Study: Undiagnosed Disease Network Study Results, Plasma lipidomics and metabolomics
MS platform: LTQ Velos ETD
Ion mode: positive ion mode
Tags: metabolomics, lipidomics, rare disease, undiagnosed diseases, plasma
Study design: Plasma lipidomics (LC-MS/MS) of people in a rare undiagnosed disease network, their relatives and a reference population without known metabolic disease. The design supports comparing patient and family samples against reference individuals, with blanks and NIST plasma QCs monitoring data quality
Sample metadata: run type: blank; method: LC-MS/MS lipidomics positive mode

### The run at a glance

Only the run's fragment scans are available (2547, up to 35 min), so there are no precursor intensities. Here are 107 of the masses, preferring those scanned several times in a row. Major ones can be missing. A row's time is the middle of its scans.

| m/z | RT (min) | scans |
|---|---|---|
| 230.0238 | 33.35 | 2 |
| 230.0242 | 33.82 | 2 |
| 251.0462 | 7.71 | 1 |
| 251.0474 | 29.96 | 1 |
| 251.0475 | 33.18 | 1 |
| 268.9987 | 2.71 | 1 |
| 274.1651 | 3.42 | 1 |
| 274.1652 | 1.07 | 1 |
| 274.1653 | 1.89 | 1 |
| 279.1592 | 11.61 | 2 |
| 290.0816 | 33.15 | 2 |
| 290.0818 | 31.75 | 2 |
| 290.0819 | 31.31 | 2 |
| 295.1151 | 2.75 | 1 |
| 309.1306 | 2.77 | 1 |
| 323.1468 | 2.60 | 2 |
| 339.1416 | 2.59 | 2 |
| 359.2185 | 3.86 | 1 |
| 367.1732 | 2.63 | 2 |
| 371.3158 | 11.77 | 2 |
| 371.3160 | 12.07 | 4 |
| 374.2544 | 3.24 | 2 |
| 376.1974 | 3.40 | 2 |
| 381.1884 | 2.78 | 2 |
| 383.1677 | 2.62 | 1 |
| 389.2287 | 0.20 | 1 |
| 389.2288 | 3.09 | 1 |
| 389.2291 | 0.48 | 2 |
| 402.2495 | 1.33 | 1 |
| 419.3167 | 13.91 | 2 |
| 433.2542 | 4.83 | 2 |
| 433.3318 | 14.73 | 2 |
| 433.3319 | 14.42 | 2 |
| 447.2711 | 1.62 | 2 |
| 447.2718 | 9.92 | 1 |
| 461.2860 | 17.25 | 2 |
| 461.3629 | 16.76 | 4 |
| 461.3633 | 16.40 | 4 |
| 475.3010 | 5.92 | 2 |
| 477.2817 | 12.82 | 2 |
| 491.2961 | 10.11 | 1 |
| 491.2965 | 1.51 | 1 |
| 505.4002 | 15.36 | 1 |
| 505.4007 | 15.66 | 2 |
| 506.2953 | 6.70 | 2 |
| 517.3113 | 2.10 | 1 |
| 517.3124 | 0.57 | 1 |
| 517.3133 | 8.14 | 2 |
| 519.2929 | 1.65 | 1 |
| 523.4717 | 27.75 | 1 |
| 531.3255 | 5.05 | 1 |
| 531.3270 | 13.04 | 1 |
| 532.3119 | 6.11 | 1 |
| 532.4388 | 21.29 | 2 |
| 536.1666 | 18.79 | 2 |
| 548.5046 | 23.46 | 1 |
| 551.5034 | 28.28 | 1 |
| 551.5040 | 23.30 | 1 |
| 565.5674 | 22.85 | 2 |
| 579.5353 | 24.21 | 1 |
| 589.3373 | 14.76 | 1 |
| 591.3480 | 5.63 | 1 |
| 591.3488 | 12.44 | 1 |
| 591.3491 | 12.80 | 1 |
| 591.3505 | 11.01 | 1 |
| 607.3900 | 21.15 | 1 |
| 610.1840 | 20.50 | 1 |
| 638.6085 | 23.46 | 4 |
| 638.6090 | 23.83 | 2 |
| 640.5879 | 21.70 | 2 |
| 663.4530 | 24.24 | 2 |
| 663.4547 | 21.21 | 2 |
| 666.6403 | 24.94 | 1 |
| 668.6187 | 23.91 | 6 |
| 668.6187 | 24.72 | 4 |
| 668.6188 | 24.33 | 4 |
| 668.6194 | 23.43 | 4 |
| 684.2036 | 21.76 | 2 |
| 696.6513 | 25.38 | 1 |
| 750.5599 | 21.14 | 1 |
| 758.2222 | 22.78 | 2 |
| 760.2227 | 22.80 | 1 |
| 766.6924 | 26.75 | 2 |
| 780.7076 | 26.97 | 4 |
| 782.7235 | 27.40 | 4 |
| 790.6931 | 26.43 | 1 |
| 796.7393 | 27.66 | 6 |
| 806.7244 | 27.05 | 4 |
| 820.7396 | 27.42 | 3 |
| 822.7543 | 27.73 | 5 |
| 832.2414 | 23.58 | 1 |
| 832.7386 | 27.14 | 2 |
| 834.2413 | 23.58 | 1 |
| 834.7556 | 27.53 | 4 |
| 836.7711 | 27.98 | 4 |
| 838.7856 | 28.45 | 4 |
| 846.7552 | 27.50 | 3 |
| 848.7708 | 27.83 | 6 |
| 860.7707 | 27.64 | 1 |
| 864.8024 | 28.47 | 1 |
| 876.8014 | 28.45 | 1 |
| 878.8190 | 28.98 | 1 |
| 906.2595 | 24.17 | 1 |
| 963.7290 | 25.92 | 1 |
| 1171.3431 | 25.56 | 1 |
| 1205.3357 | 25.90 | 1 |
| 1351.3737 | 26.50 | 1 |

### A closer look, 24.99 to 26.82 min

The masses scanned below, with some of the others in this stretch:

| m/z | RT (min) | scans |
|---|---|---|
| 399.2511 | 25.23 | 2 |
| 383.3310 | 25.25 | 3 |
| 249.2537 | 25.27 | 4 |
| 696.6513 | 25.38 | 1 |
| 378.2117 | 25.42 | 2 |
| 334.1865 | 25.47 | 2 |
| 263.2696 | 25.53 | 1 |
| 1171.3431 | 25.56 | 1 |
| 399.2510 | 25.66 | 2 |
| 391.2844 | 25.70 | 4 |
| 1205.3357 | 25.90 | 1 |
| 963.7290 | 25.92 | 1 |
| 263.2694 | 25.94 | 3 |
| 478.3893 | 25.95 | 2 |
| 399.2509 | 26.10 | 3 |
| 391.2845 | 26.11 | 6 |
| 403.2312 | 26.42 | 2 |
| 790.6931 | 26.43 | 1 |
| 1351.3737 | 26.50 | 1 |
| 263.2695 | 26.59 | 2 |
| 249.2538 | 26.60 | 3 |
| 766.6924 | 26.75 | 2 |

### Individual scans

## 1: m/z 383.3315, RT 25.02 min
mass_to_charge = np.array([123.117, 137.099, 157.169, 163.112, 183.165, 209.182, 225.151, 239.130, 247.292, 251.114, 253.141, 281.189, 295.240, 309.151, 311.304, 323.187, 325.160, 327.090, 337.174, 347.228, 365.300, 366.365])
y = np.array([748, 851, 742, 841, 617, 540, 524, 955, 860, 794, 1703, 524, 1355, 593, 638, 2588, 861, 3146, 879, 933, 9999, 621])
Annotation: Low-mass fragments fit 163.112 C11H15O+, 123.117 C9H15+.

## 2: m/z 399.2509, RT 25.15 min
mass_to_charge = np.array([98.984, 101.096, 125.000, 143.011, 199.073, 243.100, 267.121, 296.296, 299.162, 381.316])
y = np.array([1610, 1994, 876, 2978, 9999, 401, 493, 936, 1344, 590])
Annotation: Tentative: Tri(butoxyethyl)phosphate (C18H39O7P, [M+H]+), CCCCOCCOP(=O)(OCCOCCCC)OCCOCCCC, or a close isomer. Belongs to Organic acids and derivatives / Organic phosphoric acids and derivatives.
Peak formulas, by exact mass:
  125.000: C2H6O4P+
  143.011: C2H8O5P+
  199.073: C6H16O5P+
  243.100: C8H20O6P+
  299.162: C12H28O6P+

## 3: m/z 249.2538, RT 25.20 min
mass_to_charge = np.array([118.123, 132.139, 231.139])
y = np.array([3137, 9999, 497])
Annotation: Low-mass fragments fit 132.139 C7H18NO+, 118.123 C6H16NO+.

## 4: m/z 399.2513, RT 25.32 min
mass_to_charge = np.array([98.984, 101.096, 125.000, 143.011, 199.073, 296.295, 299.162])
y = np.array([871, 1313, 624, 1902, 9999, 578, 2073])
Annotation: Formula C18H39O7P, ion [M+H]+. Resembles Tri(butoxyethyl)phosphate (CCCCOCCOP(=O)(OCCOCCCC)OCCOCCCC) but not peak for peak; possibly an isomer. Class: Organic phosphoric acids and derivatives.
Peak formulas, by exact mass:
  98.984: H4O4P+
  101.096: C6H13O+
  125.000: C2H6O4P+
  143.011: C2H8O5P+
  199.073: C6H16O5P+
  299.162: C12H28O6P+

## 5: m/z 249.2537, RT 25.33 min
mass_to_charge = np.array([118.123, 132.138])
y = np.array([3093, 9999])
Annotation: Low-mass fragments fit 132.138 C7H18NO+, 118.123 C6H16NO+.

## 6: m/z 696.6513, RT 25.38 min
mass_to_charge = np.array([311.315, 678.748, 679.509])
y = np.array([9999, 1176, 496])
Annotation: Best ion formula, uncertain: C43H86NO5+. Much of the strong signal is not assigned to this ion.

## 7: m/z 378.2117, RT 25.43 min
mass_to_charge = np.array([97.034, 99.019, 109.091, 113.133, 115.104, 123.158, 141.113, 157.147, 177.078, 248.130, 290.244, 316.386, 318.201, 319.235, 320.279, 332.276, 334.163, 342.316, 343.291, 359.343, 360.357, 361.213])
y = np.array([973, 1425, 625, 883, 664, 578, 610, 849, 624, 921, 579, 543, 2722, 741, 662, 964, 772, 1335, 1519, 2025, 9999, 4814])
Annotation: Low-mass fragments fit 113.133 C8H17+, 99.019 C3H3N2O2+.

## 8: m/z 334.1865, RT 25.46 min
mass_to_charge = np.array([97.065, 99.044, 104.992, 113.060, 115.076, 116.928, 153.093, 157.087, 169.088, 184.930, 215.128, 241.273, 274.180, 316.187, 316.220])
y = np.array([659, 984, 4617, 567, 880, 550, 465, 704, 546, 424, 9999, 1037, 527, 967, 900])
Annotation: Low-mass fragments fit 115.076 C6H11O2+, 113.060 C6H9O2+, 99.044 C5H7O2+, 97.065 C6H9O+.

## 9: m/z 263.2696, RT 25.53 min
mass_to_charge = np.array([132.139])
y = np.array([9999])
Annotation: Best ion formula, uncertain: C14H35N2O2+.
Peak formulas, by exact mass:
  132.139: C7H18NO+

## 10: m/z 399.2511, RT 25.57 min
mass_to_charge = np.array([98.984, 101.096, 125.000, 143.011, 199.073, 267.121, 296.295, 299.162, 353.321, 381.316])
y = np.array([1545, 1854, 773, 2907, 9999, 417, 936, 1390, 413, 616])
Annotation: Formula C18H39O7P, ion [M+H]+. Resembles Tri(butoxyethyl)phosphate (CCCCOCCOP(=O)(OCCOCCCC)OCCOCCCC) but not peak for peak; possibly an isomer. (Organic acids and derivatives > Organic phosphoric acids and derivatives).
Peak formulas, by exact mass:
  125.000: C2H6O4P+
  143.011: C2H8O5P+
  199.073: C6H16O5P+
  299.162: C12H28O6P+

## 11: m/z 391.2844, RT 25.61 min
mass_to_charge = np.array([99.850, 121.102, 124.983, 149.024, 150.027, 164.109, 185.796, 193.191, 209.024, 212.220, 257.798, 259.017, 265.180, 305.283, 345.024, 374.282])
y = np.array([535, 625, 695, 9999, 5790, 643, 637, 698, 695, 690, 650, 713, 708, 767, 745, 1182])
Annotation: Tentatively Dioctyl Phthalate, CCCCCCCCOC(=O)c1ccccc1C(=O)OCCCCCCCC or a related isomer (C24H38O4, [M+H]+). Likely class: Benzene and substituted derivatives.
Peak formulas, by exact mass:
  149.024: C8H5O3+
  265.180: C16H25O3+
  305.283: C21H37O+ (C3H2O3 lost)
  374.282: C24H38O3+•
Chance of each structure for C24H38O4 [M+H]+:
  Dioctyl Phthalate, CCCCCCCCOC(=O)c1ccccc1C(=O)OCCCCCCCC, p=0.08
  Di-n-2-propylpentylphthalate, CCCC(CCC)COC(=O)c1ccccc1C(=O)OCC(CCC)CCC, p=0.05
  other, p=0.87

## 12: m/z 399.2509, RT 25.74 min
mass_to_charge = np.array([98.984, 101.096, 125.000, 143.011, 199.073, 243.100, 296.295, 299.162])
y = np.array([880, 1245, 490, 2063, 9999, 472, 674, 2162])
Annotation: C18H39O7P, [M+H]+: Tri(butoxyethyl)phosphate or an isomer (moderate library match). CCCCOCCOP(=O)(OCCOCCCC)OCCOCCCC. (Organic acids and derivatives / Organic phosphoric acids and derivatives).
Peak formulas, by exact mass:
  98.984: H4O4P+
  101.096: C6H13O+
  125.000: C2H6O4P+
  143.011: C2H8O5P+
  199.073: C6H16O5P+
  243.100: C8H20O6P+
  299.162: C12H28O6P+

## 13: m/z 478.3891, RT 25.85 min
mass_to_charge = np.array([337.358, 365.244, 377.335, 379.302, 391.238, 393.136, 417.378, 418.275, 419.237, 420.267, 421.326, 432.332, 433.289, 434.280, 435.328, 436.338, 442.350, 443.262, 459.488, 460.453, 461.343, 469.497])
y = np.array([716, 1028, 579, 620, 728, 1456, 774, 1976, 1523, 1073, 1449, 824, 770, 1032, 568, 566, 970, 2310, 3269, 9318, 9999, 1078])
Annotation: Best ion formula, uncertain: C29H52NO4+. A better scan would help confirm this.

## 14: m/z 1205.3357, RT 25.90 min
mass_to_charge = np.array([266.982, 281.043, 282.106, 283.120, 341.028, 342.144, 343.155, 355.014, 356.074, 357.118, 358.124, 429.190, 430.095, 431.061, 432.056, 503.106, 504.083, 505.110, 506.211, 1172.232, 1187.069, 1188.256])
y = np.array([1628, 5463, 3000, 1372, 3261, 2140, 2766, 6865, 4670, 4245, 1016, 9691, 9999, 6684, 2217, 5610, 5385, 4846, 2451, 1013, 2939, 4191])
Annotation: Likely siloxane background ion. A better scan would help confirm this.

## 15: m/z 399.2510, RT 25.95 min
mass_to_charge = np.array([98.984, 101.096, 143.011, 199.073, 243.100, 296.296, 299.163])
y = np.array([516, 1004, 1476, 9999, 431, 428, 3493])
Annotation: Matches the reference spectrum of Tri(butoxyethyl)phosphate. Formula C18H39O7P, ion [M+H]+, structure C(CC)COCCOP(=O)(OCCOCCCC)OCCOCCCC. (Organic acids and derivatives / Organic phosphoric acids and derivatives).
Peak formulas, by exact mass:
  98.984: H4O4P+
  101.096: C6H13O+
  143.011: C2H8O5P+
  199.073: C6H16O5P+
  243.100: C8H20O6P+
  299.163: C12H28O6P+

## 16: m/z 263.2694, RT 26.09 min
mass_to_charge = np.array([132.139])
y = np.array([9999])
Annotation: Best ion formula, uncertain: C14H35N2O2+.
Peak formulas, by exact mass:
  132.139: C7H18NO+

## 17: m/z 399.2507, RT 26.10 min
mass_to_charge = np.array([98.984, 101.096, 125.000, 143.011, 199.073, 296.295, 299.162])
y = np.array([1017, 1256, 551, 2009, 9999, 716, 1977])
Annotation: Formula C18H39O7P, ion [M+H]+. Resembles Tri(butoxyethyl)phosphate (CCCCOCCOP(=O)(OCCOCCCC)OCCOCCCC) but not peak for peak; possibly an isomer. (Organic acids and derivatives / Organic phosphoric acids and derivatives).
Peak formulas, by exact mass:
  98.984: H4O4P+
  101.096: C6H13O+
  125.000: C2H6O4P+
  143.011: C2H8O5P+
  199.073: C6H16O5P+
  299.162: C12H28O6P+

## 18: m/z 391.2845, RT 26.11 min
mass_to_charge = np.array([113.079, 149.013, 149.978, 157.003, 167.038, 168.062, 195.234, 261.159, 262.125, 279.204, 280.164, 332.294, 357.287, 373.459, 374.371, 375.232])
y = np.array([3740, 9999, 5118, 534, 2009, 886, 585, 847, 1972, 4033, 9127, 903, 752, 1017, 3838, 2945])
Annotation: Best ion formula, uncertain: C24H39O4+. Much of the strong signal is not assigned to this ion.

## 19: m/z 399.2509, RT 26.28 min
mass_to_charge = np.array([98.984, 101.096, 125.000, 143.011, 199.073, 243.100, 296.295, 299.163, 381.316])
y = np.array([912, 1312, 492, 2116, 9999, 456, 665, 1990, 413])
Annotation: C18H39O7P, [M+H]+: Tri(butoxyethyl)phosphate or an isomer (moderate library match). CCCCOCCOP(=O)(OCCOCCCC)OCCOCCCC. Compound class: Organic acids and derivatives > Organic phosphoric acids and derivatives.
Peak formulas, by exact mass:
  98.984: H4O4P+
  101.096: C6H13O+
  125.000: C2H6O4P+
  143.011: C2H8O5P+
  199.073: C6H16O5P+
  243.100: C8H20O6P+
  299.163: C12H28O6P+

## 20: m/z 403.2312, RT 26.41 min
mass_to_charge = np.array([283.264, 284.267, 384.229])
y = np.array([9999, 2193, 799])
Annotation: Ranked ion formulas (unconfirmed): C24H35O3S+ 0.10.

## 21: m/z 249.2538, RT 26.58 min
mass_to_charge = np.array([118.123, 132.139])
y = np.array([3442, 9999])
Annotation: Low-mass fragments fit 132.139 C7H18NO+, 118.123 C6H16NO+.

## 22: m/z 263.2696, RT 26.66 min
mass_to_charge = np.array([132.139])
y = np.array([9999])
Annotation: Best ion formula, uncertain: C14H35N2O2+.
Peak formulas, by exact mass:
  132.139: C7H18NO+

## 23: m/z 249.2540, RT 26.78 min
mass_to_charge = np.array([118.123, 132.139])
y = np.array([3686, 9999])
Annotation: Low-mass fragments fit 132.139 C7H18NO+, 118.123 C6H16NO+.

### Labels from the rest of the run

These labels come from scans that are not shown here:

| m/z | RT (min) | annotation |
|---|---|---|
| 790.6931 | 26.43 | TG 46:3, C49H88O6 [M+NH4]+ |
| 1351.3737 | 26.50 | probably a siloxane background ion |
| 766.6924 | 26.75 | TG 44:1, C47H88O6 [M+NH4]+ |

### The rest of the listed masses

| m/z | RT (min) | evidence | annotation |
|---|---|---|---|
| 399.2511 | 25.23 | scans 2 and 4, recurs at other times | tentatively Tri(butoxyethyl)phosphate or an isomer, C18H39O7P [M+H]+, usually a lab contaminant (perhaps background, or a peak's tail) |
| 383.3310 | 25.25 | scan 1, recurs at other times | not assigned (perhaps background, or a peak's tail) |
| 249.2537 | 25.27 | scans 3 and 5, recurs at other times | not assigned (perhaps background, or a peak's tail) |
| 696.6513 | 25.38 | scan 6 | tentatively C43H86NO5+ (the spectrum may be mixed) |
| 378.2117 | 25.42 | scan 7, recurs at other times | not assigned (perhaps background, or a peak's tail) |
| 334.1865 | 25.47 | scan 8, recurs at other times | not assigned (perhaps background, or a peak's tail) |
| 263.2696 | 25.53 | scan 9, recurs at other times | tentatively C14H35N2O2+ (perhaps background, or a peak's tail) |
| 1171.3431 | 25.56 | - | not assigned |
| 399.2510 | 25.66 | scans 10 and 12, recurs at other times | tentatively Tri(butoxyethyl)phosphate or an isomer, C18H39O7P [M+H]+, usually a lab contaminant (perhaps background, or a peak's tail) |
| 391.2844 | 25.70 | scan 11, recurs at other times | tentatively Dioctyl Phthalate or an isomer, C24H38O4 [M+H]+, usually a lab contaminant (perhaps background, or a peak's tail) |
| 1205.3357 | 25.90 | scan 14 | probably a siloxane background ion |
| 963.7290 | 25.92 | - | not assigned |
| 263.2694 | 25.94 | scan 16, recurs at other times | tentatively C14H35N2O2+ (perhaps background, or a peak's tail) |
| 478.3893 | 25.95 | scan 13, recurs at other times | tentatively C29H52NO4+ (perhaps background, or a peak's tail) |
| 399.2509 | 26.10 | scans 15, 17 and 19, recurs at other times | putatively Tri(butoxyethyl)phosphate, C18H39O7P [M+H]+, usually a lab contaminant (perhaps background, or a peak's tail) |
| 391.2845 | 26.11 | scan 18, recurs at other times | tentatively C24H39O4+ (the spectrum may be mixed) (perhaps background, or a peak's tail) |
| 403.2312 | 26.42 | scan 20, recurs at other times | not assigned (perhaps background, or a peak's tail) |
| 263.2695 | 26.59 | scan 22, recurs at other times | tentatively C14H35N2O2+ (perhaps background, or a peak's tail) |
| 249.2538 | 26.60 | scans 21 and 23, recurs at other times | not assigned (perhaps background, or a peak's tail) |